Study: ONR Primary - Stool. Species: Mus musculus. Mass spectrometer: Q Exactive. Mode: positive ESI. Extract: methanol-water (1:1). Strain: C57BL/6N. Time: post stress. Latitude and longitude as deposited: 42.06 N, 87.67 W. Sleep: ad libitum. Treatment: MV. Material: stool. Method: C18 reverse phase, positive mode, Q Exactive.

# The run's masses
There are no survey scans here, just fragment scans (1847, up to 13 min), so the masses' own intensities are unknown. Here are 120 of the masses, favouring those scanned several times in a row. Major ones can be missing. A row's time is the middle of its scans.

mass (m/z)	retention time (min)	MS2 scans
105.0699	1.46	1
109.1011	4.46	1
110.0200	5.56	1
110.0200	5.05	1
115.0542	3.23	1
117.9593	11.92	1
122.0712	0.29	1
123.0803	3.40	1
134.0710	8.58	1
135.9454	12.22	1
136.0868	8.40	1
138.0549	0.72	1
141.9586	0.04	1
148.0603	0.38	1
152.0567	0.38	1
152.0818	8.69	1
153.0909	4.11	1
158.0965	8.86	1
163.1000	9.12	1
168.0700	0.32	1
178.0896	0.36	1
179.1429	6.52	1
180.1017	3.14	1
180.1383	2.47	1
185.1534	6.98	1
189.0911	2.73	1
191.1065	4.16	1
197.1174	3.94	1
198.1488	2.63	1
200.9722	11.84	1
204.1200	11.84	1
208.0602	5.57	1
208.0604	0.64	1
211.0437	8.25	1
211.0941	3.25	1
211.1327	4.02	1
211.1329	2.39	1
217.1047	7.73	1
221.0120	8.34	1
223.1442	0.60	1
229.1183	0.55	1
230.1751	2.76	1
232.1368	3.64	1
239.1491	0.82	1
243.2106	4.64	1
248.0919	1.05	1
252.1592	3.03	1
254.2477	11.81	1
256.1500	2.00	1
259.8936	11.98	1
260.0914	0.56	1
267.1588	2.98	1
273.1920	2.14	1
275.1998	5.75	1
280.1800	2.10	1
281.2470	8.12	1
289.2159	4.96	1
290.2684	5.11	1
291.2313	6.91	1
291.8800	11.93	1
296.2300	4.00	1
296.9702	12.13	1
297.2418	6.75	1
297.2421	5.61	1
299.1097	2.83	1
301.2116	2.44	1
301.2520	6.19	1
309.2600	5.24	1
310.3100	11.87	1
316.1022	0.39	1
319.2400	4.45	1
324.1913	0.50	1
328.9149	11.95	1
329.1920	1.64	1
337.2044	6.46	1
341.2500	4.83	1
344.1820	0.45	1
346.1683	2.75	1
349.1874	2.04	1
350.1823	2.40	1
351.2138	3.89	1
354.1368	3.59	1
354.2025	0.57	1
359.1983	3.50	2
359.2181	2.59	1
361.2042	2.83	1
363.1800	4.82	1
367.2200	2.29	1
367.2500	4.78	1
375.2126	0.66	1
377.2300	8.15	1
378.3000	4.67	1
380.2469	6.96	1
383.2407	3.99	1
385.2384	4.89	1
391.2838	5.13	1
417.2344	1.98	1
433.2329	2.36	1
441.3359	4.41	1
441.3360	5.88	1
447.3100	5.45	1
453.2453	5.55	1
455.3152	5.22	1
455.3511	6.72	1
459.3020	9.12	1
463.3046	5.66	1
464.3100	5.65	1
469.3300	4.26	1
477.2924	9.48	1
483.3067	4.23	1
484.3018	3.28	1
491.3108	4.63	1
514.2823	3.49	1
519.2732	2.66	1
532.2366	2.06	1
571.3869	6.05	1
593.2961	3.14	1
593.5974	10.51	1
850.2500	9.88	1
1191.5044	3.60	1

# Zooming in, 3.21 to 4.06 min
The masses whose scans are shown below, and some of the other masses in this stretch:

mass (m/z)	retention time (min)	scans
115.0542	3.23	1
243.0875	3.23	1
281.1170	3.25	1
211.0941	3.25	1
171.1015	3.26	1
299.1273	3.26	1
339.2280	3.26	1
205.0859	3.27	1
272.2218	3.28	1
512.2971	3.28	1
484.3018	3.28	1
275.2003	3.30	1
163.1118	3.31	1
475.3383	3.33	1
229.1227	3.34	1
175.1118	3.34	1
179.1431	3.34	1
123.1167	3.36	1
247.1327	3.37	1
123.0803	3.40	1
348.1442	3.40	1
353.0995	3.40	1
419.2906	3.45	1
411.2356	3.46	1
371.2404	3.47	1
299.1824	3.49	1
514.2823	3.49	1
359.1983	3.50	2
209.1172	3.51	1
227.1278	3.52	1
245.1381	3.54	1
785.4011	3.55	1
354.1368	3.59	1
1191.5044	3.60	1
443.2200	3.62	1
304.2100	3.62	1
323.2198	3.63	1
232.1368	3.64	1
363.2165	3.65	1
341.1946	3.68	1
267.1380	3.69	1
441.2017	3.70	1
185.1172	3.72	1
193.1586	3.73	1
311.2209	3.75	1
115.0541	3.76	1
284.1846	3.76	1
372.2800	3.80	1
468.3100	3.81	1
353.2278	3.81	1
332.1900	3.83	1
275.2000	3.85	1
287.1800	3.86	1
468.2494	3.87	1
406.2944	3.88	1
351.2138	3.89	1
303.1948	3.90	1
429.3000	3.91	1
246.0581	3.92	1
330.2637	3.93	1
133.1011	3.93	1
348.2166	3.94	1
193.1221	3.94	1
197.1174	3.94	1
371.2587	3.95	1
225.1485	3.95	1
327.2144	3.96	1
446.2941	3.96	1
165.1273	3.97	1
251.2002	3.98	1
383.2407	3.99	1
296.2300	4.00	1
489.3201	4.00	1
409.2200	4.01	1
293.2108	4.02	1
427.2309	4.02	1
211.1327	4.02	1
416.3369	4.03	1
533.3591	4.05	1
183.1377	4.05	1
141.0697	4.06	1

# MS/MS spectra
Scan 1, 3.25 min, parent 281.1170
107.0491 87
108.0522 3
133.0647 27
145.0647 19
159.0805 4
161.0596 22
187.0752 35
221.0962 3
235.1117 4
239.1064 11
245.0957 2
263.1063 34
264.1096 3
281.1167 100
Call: The ion is C18H17O3+. Confidence 1.00.
Fragment ions: 107.0491: C7H7O+ | 133.0647: C9H9O+ | 145.0647: C10H9O+ | 159.0805: C11H11O+ | 161.0596: C10H9O2+ | 187.0752: C12H11O2+ loss of C6H6O | 235.1117: C17H15O+ loss of CH2O2 | 239.1064: C16H15O2+ loss of C2H2O | 263.1063: C18H15O2+ loss of H2O | 281.1167: C18H17O3+ precursor

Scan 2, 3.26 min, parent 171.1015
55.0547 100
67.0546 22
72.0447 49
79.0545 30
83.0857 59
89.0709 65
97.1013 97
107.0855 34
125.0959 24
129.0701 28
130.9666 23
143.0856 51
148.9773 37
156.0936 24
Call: The ion is C9H15O3+. Confidence 1.00. Class: Lactones.
Fragment ions: 55.0547: C4H7+ | 67.0546: C5H7+ | 79.0545: C6H7+ loss of C3H8O3 | 83.0857: C6H11+ loss of C3H4O3 | 97.1013: C7H13+ loss of C2H2O3 | 107.0855: C8H11+ loss of CH2O2 + H2O | 125.0959: C8H13O+ loss of CH2O2

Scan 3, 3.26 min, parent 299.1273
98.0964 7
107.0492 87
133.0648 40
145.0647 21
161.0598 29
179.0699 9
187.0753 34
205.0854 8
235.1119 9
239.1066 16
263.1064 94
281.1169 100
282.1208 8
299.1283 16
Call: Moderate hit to Enterolactone, C(c1cccc(O)c1)C1C(=O)OCC1Cc1cccc(O)c1; C18H18O4 as [M+H]+. The formula is firmer than the structure. Belongs to Lignans, neolignans and related compounds / Furanoid lignans.
Fragment ions: 107.0492: C7H7O+ | 133.0648: C9H9O+ | 145.0647: C10H9O+ | 161.0598: C10H9O2+ | 179.0699: C10H11O3+ | 187.0753: C12H11O2+ | 205.0854: C12H13O3+ loss of C6H6O | 235.1119: C17H15O+ loss of CH2O2 + H2O | 239.1066: C16H15O2+ loss of C2H4O2 | 263.1064: C18H15O2+ loss of 2 H2O | 281.1169: C18H17O3+ loss of H2O | 299.1283: C18H19O4+ precursor

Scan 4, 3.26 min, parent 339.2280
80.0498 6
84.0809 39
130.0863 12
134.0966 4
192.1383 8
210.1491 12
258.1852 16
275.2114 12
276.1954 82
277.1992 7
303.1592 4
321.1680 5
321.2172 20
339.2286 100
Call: Ion formula probably C18H31N2O4+. Another ion of the same compound would help confirm this. Confidence 0.78.
Fragment ions: 80.0498: C5H6N+ | 84.0809: C5H10N+ | 130.0863: C6H12NO2+ | 134.0966: C9H12N+ | 192.1383: C12H18NO+ | 210.1491: C12H20NO2+ | 258.1852: C17H24NO+ | 275.2114: C17H27N2O+ loss of CH2O2 + H2O | 276.1954: C17H26NO2+ loss of CH5NO2 | 321.2172: C18H29N2O3+ loss of H2O | 339.2286: C18H31N2O4+ precursor

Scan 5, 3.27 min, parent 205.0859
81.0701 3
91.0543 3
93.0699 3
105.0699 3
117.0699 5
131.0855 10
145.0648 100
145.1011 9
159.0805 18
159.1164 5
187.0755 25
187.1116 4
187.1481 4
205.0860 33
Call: The ion is C12H13O3+. Confidence 1.00.
Fragment ions: 117.0699: C9H9+ loss of C3H4O3 | 131.0855: C10H11+ loss of C2H2O3 | 145.0648: C10H9O+ loss of C2H4O2 | 159.0805: C11H11O+ loss of CH2O2 | 187.0755: C12H11O2+ loss of H2O | 205.0860: C12H13O3+ precursor

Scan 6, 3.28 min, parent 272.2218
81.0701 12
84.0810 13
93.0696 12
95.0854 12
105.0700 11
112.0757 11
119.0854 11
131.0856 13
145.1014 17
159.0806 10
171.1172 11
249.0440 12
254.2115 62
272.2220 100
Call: Ion C15H30NO3+, likely [M+H]+ of C15H29NO3; structure open. Confidence 0.73.
Fragment ions: 81.0701: C6H9+ | 84.0810: C5H10N+ | 93.0696: C7H9+ | 95.0854: C7H11+ | 105.0700: C8H9+ | 112.0757: C6H10NO+ | 119.0854: C9H11+ | 131.0856: C10H11+ | 145.1014: C11H13+ | 254.2115: C15H28NO2+ loss of H2O | 272.2220: C15H30NO3+ precursor

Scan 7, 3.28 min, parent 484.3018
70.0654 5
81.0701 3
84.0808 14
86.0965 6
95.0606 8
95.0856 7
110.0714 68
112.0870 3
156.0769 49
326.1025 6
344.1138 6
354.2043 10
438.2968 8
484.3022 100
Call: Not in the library, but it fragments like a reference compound (CCCCCCCCCCCC(=O)NC(Cc1c[nH]cn1)C(=O)O) offset by +146.0579 = +C6H10O4. That gives C24H41N3O7 ([M+H]+). The formula is firmer than the structure.
Fragment ions: 81.0701: C6H9+ | 95.0606: C5H7N2+ | 95.0856: C7H11+ | 110.0714: C5H8N3+ | 112.0870: C5H10N3+ | 156.0769: C6H10N3O2+ | 438.2968: C23H40N3O5+ loss of CH2O2 | 484.3022: C24H42N3O7+ precursor

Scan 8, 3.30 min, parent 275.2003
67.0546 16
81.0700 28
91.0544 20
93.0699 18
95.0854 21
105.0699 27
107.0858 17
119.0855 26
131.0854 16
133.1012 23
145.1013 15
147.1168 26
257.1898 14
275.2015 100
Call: C18H28O3, seen as [M+H-H2O]+: FA 18:4;O.
Fragment ions: 67.0546: C5H7+ | 81.0700: C6H9+ | 91.0544: C7H7+ | 93.0699: C7H9+ | 95.0854: C7H11+ | 105.0699: C8H9+ | 107.0858: C8H11+ | 119.0855: C9H11+ | 131.0854: C10H11+ | 133.1012: C10H13+ | 145.1013: C11H13+ | 147.1168: C11H15+ | 257.1898: C18H25O+ loss of H2O | 275.2015: C18H27O2+ precursor

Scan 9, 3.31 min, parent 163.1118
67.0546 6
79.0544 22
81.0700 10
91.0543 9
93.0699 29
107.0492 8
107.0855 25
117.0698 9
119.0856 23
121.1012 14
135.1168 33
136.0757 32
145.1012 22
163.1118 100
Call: The ion is C11H15O+. Confidence 1.00.
Fragment ions: 67.0546: C5H7+ loss of C6H8O | 79.0544: C6H7+ loss of C5H8O | 81.0700: C6H9+ loss of C5H6O | 91.0543: C7H7+ loss of C4H8O | 93.0699: C7H9+ loss of C4H6O | 107.0492: C7H7O+ loss of C4H8 | 107.0855: C8H11+ loss of C3H4O | 117.0698: C9H9+ loss of C2H6O | 119.0856: C9H11+ loss of C2H4O | 121.1012: C9H13+ loss of C2H2O | 135.1168: C10H15+ loss of CO | 145.1012: C11H13+ loss of H2O | 163.1118: C11H15O+ precursor

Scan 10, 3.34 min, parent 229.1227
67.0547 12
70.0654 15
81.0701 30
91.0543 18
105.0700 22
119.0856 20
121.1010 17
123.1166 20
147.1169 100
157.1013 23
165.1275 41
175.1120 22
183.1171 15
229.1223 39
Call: Formula only (level 4): ion C15H17O2+; adduct uncertain.
Fragment ions: 67.0547: C5H7+ | 81.0701: C6H9+ | 91.0543: C7H7+ | 105.0700: C8H9+ | 119.0856: C9H11+ | 121.1010: C9H13+ | 147.1169: C11H15+ loss of C4H2O2 | 157.1013: C12H13+ loss of C3H4O2 | 175.1120: C12H15O+ loss of C3H2O | 183.1171: C14H15+ loss of CH2O2 | 229.1223: C15H17O2+ precursor

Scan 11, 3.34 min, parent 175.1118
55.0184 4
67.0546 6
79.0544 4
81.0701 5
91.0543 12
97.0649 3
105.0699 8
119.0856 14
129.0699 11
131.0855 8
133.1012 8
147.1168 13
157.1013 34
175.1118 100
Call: The ion is C12H15O+. Possibly formed in the source. Confidence 1.00.
Fragment ions: 55.0184: C3H3O+ | 67.0546: C5H7+ | 79.0544: C6H7+ loss of C6H8O | 81.0701: C6H9+ loss of C6H6O | 91.0543: C7H7+ loss of C5H8O | 97.0649: C6H9O+ loss of C6H6 | 105.0699: C8H9+ loss of C4H6O | 119.0856: C9H11+ loss of C3H4O | 129.0699: C10H9+ loss of C2H6O | 131.0855: C10H11+ loss of C2H4O | 133.1012: C10H13+ loss of C2H2O | 147.1168: C11H15+ loss of CO | 157.1013: C12H13+ loss of H2O | 175.1118: C12H15O+ precursor

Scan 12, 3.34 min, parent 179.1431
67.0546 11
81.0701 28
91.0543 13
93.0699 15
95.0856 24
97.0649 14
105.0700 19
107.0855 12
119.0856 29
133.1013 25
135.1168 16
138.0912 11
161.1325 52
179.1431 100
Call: Formula only (level 4): ion C12H19O+; adduct uncertain.
Fragment ions: 67.0546: C5H7+ | 81.0701: C6H9+ loss of C6H10O | 91.0543: C7H7+ loss of C5H12O | 93.0699: C7H9+ loss of C5H10O | 95.0856: C7H11+ loss of C5H8O | 97.0649: C6H9O+ loss of C6H10 | 105.0700: C8H9+ loss of C4H10O | 107.0855: C8H11+ loss of C4H8O | 119.0856: C9H11+ loss of C3H8O | 133.1013: C10H13+ loss of C2H6O | 135.1168: C10H15+ loss of C2H4O | 161.1325: C12H17+ loss of H2O | 179.1431: C12H19O+ precursor

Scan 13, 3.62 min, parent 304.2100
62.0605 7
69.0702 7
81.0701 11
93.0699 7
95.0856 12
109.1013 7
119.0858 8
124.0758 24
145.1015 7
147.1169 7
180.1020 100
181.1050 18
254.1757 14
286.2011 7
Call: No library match. Formula: undetermined. By mass alone: 147.1169 C11H15+, 145.1015 C11H13+, 119.0858 C9H11+, 109.1013 C8H13+, 95.0856 C7H11+, 93.0699 C7H9+, 81.0701 C6H9+, 69.0702 C5H9+, 62.0605 C2H8NO+.

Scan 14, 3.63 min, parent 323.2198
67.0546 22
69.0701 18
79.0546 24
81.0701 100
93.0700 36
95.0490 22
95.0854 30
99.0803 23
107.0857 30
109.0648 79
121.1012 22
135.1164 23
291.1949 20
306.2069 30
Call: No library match. Formula: undetermined. Precursor loses CH4O to 291.1949. By mass alone: 135.1164 C10H15+, 121.1012 C9H13+, 109.0648 C7H9O+, 107.0857 C8H11+, 99.0803 C6H11O+, 95.0854 C7H11+, 95.0490 C6H7O+, 93.0700 C7H9+, 81.0701 C6H9+, 79.0546 C6H7+, 69.0701 C5H9+, 67.0546 C5H7+.

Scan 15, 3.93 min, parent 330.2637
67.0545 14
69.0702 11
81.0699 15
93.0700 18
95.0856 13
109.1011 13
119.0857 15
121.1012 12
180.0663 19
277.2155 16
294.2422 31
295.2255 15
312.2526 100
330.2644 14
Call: Ion C18H36NO4+, likely [M+H]+ of C18H35NO4; structure open. Confidence 0.78.
Fragment ions: 67.0545: C5H7+ | 69.0702: C5H9+ | 81.0699: C6H9+ | 93.0700: C7H9+ | 95.0856: C7H11+ | 109.1011: C8H13+ | 119.0857: C9H11+ | 121.1012: C9H13+ | 277.2155: C18H29O2+ loss of 2 H2O + NH3 | 294.2422: C18H32NO2+ loss of 2 H2O | 295.2255: C18H31O3+ loss of H2O + NH3 | 312.2526: C18H34NO3+ loss of H2O | 330.2644: C18H36NO4+ precursor

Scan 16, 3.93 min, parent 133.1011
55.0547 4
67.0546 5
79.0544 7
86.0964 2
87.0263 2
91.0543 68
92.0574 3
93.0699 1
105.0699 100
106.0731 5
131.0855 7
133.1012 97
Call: The ion is C10H13+. Confidence 1.00.
Fragment ions: 55.0547: C4H7+ loss of C6H6 | 67.0546: C5H7+ loss of C5H6 | 79.0544: C6H7+ loss of C4H6 | 91.0543: C7H7+ loss of C3H6 | 105.0699: C8H9+ loss of C2H4 | 133.1012: C10H13+ precursor

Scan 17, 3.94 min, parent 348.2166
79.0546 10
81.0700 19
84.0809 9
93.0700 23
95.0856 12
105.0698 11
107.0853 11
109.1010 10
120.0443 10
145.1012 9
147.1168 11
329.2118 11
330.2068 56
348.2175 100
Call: The ion is C20H30NO4+. Confidence 0.99.
Fragment ions: 79.0546: C6H7+ | 81.0700: C6H9+ | 93.0700: C7H9+ | 95.0856: C7H11+ | 105.0698: C8H9+ | 107.0853: C8H11+ | 109.1010: C8H13+ | 145.1012: C11H13+ | 147.1168: C11H15+ | 330.2068: C20H28NO3+ loss of H2O | 348.2175: C20H30NO4+ precursor

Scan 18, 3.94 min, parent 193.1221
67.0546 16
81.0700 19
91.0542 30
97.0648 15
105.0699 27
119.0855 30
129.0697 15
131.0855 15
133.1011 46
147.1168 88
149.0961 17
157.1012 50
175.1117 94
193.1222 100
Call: The ion is C12H17O2+. Confidence 1.00.
Fragment ions: 67.0546: C5H7+ | 81.0700: C6H9+ | 91.0542: C7H7+ | 97.0648: C6H9O+ loss of C6H8O | 105.0699: C8H9+ loss of C4H8O2 | 119.0855: C9H11+ loss of C3H6O2 | 129.0697: C10H9+ | 131.0855: C10H11+ loss of C2H6O2 | 133.1011: C10H13+ loss of C2H4O2 | 147.1168: C11H15+ loss of CH2O2 | 149.0961: C10H13O+ loss of C2H4O | 157.1012: C12H13+ loss of 2 H2O | 175.1117: C12H15O+ loss of H2O | 193.1222: C12H17O2+ precursor

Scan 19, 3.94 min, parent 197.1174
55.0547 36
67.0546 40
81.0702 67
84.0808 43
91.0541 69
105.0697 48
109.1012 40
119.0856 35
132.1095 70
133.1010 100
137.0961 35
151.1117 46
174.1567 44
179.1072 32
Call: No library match. Formula: undetermined. Precursor loses H2O to 179.1072, CH2O2 to 151.1117, C2H4O2 to 137.0961, CH2O2 + H2O to 133.1010. By mass alone: 151.1117 C10H15O+, 137.0961 C9H13O+, 133.1010 C10H13+, 119.0856 C9H11+, 109.1012 C8H13+, 105.0697 C8H9+, 91.0541 C7H7+, 81.0702 C6H9+, 67.0546 C5H7+, 55.0547 C4H7+.

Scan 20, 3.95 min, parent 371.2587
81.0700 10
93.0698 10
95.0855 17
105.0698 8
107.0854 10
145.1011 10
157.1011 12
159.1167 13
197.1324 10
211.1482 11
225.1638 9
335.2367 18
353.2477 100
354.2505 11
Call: The ion is C24H35O3+. Confidence 1.00. Class: Steroids and steroid derivatives.
Fragment ions: 81.0700: C6H9+ | 93.0698: C7H9+ | 95.0855: C7H11+ | 105.0698: C8H9+ | 107.0854: C8H11+ | 145.1011: C11H13+ | 157.1011: C12H13+ | 159.1167: C12H15+ | 197.1324: C15H17+ | 211.1482: C16H19+ | 225.1638: C17H21+ | 335.2367: C24H31O+ loss of 2 H2O | 353.2477: C24H33O2+ loss of H2O

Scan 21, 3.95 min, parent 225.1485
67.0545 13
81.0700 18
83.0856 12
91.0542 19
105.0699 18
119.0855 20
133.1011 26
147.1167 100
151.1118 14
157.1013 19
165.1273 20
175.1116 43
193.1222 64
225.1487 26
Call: Ion C13H21O3+, likely [M+H]+ of C13H20O3; structure open. Confidence 0.76.
Fragment ions: 67.0545: C5H7+ | 81.0700: C6H9+ | 83.0856: C6H11+ | 91.0542: C7H7+ | 105.0699: C8H9+ | 119.0855: C9H11+ | 133.1011: C10H13+ loss of C3H8O3 | 147.1167: C11H15+ loss of C2H6O3 | 151.1118: C10H15O+ loss of C3H6O2 | 157.1013: C12H13+ | 165.1273: C11H17O+ loss of C2H4O2 | 175.1116: C12H15O+ | 193.1222: C12H17O2+ loss of CH4O | 225.1487: C13H21O3+ precursor
Ranked candidates for C13H20O3 [M+H]+: Methyl jasmonate, CCC=CCC1C(=O)CCC1CC(=O)OC, p=0.07 | methyl 7-(5-oxocyclopenten-1-yl)heptanoate, COC(=O)CCCCCCC1=CCCC1=O, p=0.07 | other, p=0.86

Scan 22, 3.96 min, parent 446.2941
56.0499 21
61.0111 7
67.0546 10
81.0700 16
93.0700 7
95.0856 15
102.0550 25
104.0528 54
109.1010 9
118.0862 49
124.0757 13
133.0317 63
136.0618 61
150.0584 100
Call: Ion C23H44NO5S+, likely [M+H]+ of C23H43NO5S; structure open. Confidence 0.92.
Fragment ions: 56.0499: C3H6N+ | 61.0111: C2H5S+ | 67.0546: C5H7+ | 81.0700: C6H9+ | 93.0700: C7H9+ | 95.0856: C7H11+ | 102.0550: C4H8NO2+ | 104.0528: C4H10NS+ | 109.1010: C8H13+ | 118.0862: C5H12NO2+ | 124.0757: C7H10NO+ | 133.0317: C5H9O2S+ | 150.0584: C5H12NO2S+

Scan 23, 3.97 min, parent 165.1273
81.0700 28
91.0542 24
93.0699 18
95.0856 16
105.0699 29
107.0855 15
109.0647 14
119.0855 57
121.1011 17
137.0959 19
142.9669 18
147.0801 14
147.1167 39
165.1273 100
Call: Level 4: C11H17O+.
Fragment ions: 81.0700: C6H9+ loss of C5H8O | 91.0542: C7H7+ loss of C4H10O | 93.0699: C7H9+ loss of C4H8O | 95.0856: C7H11+ loss of C4H6O | 105.0699: C8H9+ loss of C3H8O | 107.0855: C8H11+ loss of C3H6O | 109.0647: C7H9O+ loss of C4H8 | 119.0855: C9H11+ loss of C2H6O | 121.1011: C9H13+ loss of C2H4O | 137.0959: C9H13O+ loss of C2H4 | 147.1167: C11H15+ loss of H2O | 165.1273: C11H17O+ precursor

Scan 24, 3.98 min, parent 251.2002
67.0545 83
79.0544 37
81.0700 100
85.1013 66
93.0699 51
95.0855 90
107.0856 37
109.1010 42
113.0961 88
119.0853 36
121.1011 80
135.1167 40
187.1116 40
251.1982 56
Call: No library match. Formula: undetermined. By mass alone: 135.1167 C10H15+, 121.1011 C9H13+, 119.0853 C9H11+, 113.0961 C7H13O+, 109.1010 C8H13+, 107.0856 C8H11+, 95.0855 C7H11+, 93.0699 C7H9+, 85.1013 C6H13+, 81.0700 C6H9+, 79.0544 C6H7+, 67.0545 C5H7+.

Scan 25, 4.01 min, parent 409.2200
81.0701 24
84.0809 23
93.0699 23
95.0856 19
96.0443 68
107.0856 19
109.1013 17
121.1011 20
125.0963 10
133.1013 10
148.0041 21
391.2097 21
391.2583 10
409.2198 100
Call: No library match. Formula: undetermined. Precursor loses H2O to 391.2097. By mass alone: 133.1013 C10H13+, 125.0963 C8H13O+, 121.1011 C9H13+, 109.1013 C8H13+, 107.0856 C8H11+, 96.0443 C5H6NO+, 95.0856 C7H11+, 93.0699 C7H9+, 84.0809 C5H10N+, 81.0701 C6H9+.

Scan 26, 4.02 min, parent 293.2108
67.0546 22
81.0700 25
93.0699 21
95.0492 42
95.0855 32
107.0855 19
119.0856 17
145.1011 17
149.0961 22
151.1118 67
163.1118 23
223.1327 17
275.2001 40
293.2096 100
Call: The ion is C18H29O3+. Confidence 1.00.
Fragment ions: 67.0546: C5H7+ | 81.0700: C6H9+ | 93.0699: C7H9+ | 95.0492: C6H7O+ | 95.0855: C7H11+ | 107.0855: C8H11+ | 119.0856: C9H11+ | 145.1011: C11H13+ | 149.0961: C10H13O+ | 151.1118: C10H15O+ | 163.1118: C11H15O+ | 223.1327: C13H19O3+ loss of C5H10 | 275.2001: C18H27O2+ loss of H2O | 293.2096: C18H29O3+ precursor

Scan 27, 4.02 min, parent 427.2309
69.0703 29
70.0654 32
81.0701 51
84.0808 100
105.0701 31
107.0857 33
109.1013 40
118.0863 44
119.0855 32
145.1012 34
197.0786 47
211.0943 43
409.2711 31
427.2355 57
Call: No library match. Formula: undetermined. By mass alone: 145.1012 C11H13+, 119.0855 C9H11+, 118.0863 C5H12NO2+, 109.1013 C8H13+, 107.0857 C8H11+, 105.0701 C8H9+, 84.0808 C5H10N+, 81.0701 C6H9+, 70.0654 C4H8N+, 69.0703 C5H9+.

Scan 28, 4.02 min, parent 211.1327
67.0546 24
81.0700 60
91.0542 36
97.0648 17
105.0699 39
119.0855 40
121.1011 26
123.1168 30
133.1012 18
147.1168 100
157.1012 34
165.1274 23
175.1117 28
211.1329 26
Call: Tentatively the lipid FA 12:2;O2 (C12H20O4, [M+H-H2O]+). Confidence 0.50.
Fragment ions: 67.0546: C5H7+ | 81.0700: C6H9+ | 91.0542: C7H7+ | 97.0648: C6H9O+ | 105.0699: C8H9+ | 119.0855: C9H11+ loss of C3H8O3 | 121.1011: C9H13+ loss of C3H6O3 | 123.1168: C9H15+ loss of C3H4O3 | 133.1012: C10H13+ loss of C2H6O3 | 147.1168: C11H15+ loss of CH2O2 + H2O | 157.1012: C12H13+ loss of 3 H2O | 165.1274: C11H17O+ loss of CH2O2 | 175.1117: C12H15O+ loss of 2 H2O | 211.1329: C12H19O3+ precursor

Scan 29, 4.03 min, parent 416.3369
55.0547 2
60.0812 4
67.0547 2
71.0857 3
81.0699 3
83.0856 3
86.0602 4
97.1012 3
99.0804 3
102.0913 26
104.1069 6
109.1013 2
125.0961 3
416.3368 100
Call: Ion formula probably C23H46NO5+. Confidence 0.85.
Fragment ions: 55.0547: C4H7+ | 60.0812: C3H10N+ | 67.0547: C5H7+ | 71.0857: C5H11+ | 81.0699: C6H9+ | 83.0856: C6H11+ | 86.0602: C4H8NO+ | 97.1012: C7H13+ | 99.0804: C6H11O+ | 102.0913: C5H12NO+ | 104.1069: C5H14NO+ | 109.1013: C8H13+ | 125.0961: C8H13O+ | 416.3368: C23H46NO5+ precursor

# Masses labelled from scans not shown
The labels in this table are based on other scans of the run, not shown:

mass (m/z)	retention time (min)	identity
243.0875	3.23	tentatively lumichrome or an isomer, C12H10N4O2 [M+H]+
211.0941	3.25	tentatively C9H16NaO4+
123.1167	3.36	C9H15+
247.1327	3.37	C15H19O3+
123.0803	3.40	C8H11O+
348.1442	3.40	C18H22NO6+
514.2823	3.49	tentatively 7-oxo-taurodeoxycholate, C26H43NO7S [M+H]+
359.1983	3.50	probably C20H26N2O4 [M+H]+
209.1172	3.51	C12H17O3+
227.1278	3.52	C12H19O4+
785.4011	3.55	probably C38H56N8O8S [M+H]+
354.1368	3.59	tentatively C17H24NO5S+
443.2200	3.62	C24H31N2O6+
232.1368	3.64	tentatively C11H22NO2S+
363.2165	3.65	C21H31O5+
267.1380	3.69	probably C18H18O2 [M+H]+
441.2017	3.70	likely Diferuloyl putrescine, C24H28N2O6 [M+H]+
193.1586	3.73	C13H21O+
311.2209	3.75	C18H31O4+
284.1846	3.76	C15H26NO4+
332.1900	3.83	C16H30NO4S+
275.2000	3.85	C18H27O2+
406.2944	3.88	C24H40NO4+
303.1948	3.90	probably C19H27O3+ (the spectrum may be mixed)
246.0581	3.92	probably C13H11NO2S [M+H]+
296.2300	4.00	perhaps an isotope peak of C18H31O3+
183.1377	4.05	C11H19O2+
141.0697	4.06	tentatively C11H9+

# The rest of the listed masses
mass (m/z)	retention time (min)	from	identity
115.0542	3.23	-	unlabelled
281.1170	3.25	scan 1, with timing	probably [M+H-H2O]+ of the molecule that gives 299.1273 (tentatively Enterolactone or an isomer)
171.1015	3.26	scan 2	C9H15O3+
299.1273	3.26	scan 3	tentatively Enterolactone or an isomer, C18H18O4 [M+H]+
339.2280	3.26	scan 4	tentatively C18H31N2O4+
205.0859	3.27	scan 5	C12H13O3+
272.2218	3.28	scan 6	probably C15H29NO3 [M+H]+
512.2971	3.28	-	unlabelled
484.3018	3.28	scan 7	probably C24H41N3O7 [M+H]+
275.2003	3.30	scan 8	putatively FA 18:4;O, C18H28O3 [M+H-H2O]+
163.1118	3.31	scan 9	C11H15O+
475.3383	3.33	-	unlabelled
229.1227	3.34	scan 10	C15H17O2+
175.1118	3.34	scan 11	C12H15O+
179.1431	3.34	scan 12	C12H19O+
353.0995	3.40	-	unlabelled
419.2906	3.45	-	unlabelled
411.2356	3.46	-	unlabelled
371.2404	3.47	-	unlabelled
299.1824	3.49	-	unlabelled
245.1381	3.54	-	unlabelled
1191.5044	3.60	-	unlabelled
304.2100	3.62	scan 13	unlabelled
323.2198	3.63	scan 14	unlabelled
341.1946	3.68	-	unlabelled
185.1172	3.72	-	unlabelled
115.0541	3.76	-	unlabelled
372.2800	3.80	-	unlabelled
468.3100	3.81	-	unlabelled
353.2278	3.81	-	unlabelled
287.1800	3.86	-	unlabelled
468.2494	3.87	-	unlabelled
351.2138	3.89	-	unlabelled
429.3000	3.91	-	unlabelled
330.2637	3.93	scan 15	probably C18H35NO4 [M+H]+
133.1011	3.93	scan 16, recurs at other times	C10H13+ (perhaps background, or a peak's tail)
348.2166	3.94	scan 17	C20H30NO4+
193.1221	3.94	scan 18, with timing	probably [M+H-2H2O]+ of the molecule that gives 211.1327 (tentatively FA 12:2;O2)
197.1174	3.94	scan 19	unlabelled
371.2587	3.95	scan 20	C24H35O3+
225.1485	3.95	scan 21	probably C13H20O3 [M+H]+
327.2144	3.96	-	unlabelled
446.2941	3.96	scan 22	probably C23H43NO5S [M+H]+
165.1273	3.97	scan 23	C11H17O+
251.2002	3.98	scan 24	unlabelled
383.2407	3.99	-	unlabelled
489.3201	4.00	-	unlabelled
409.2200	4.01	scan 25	unlabelled
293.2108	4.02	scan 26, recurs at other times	C18H29O3+ (perhaps background, or a peak's tail)
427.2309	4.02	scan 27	unlabelled
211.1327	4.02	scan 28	tentatively FA 12:2;O2, C12H20O4 [M+H-H2O]+
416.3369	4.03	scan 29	tentatively C23H46NO5+
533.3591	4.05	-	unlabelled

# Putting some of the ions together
- At 3.26 min, 2 masses probably come from one molecule, tentatively Enterolactone or an isomer (C18H18O4): 299.1273 [M+H]+ and 281.1170 [M+H-H2O]+.
- At 4.02 min, 2 masses probably come from one molecule, tentatively FA 12:2;O2 (C12H20O4): 211.1327 [M+H-H2O]+ and 193.1221 [M+H-2H2O]+.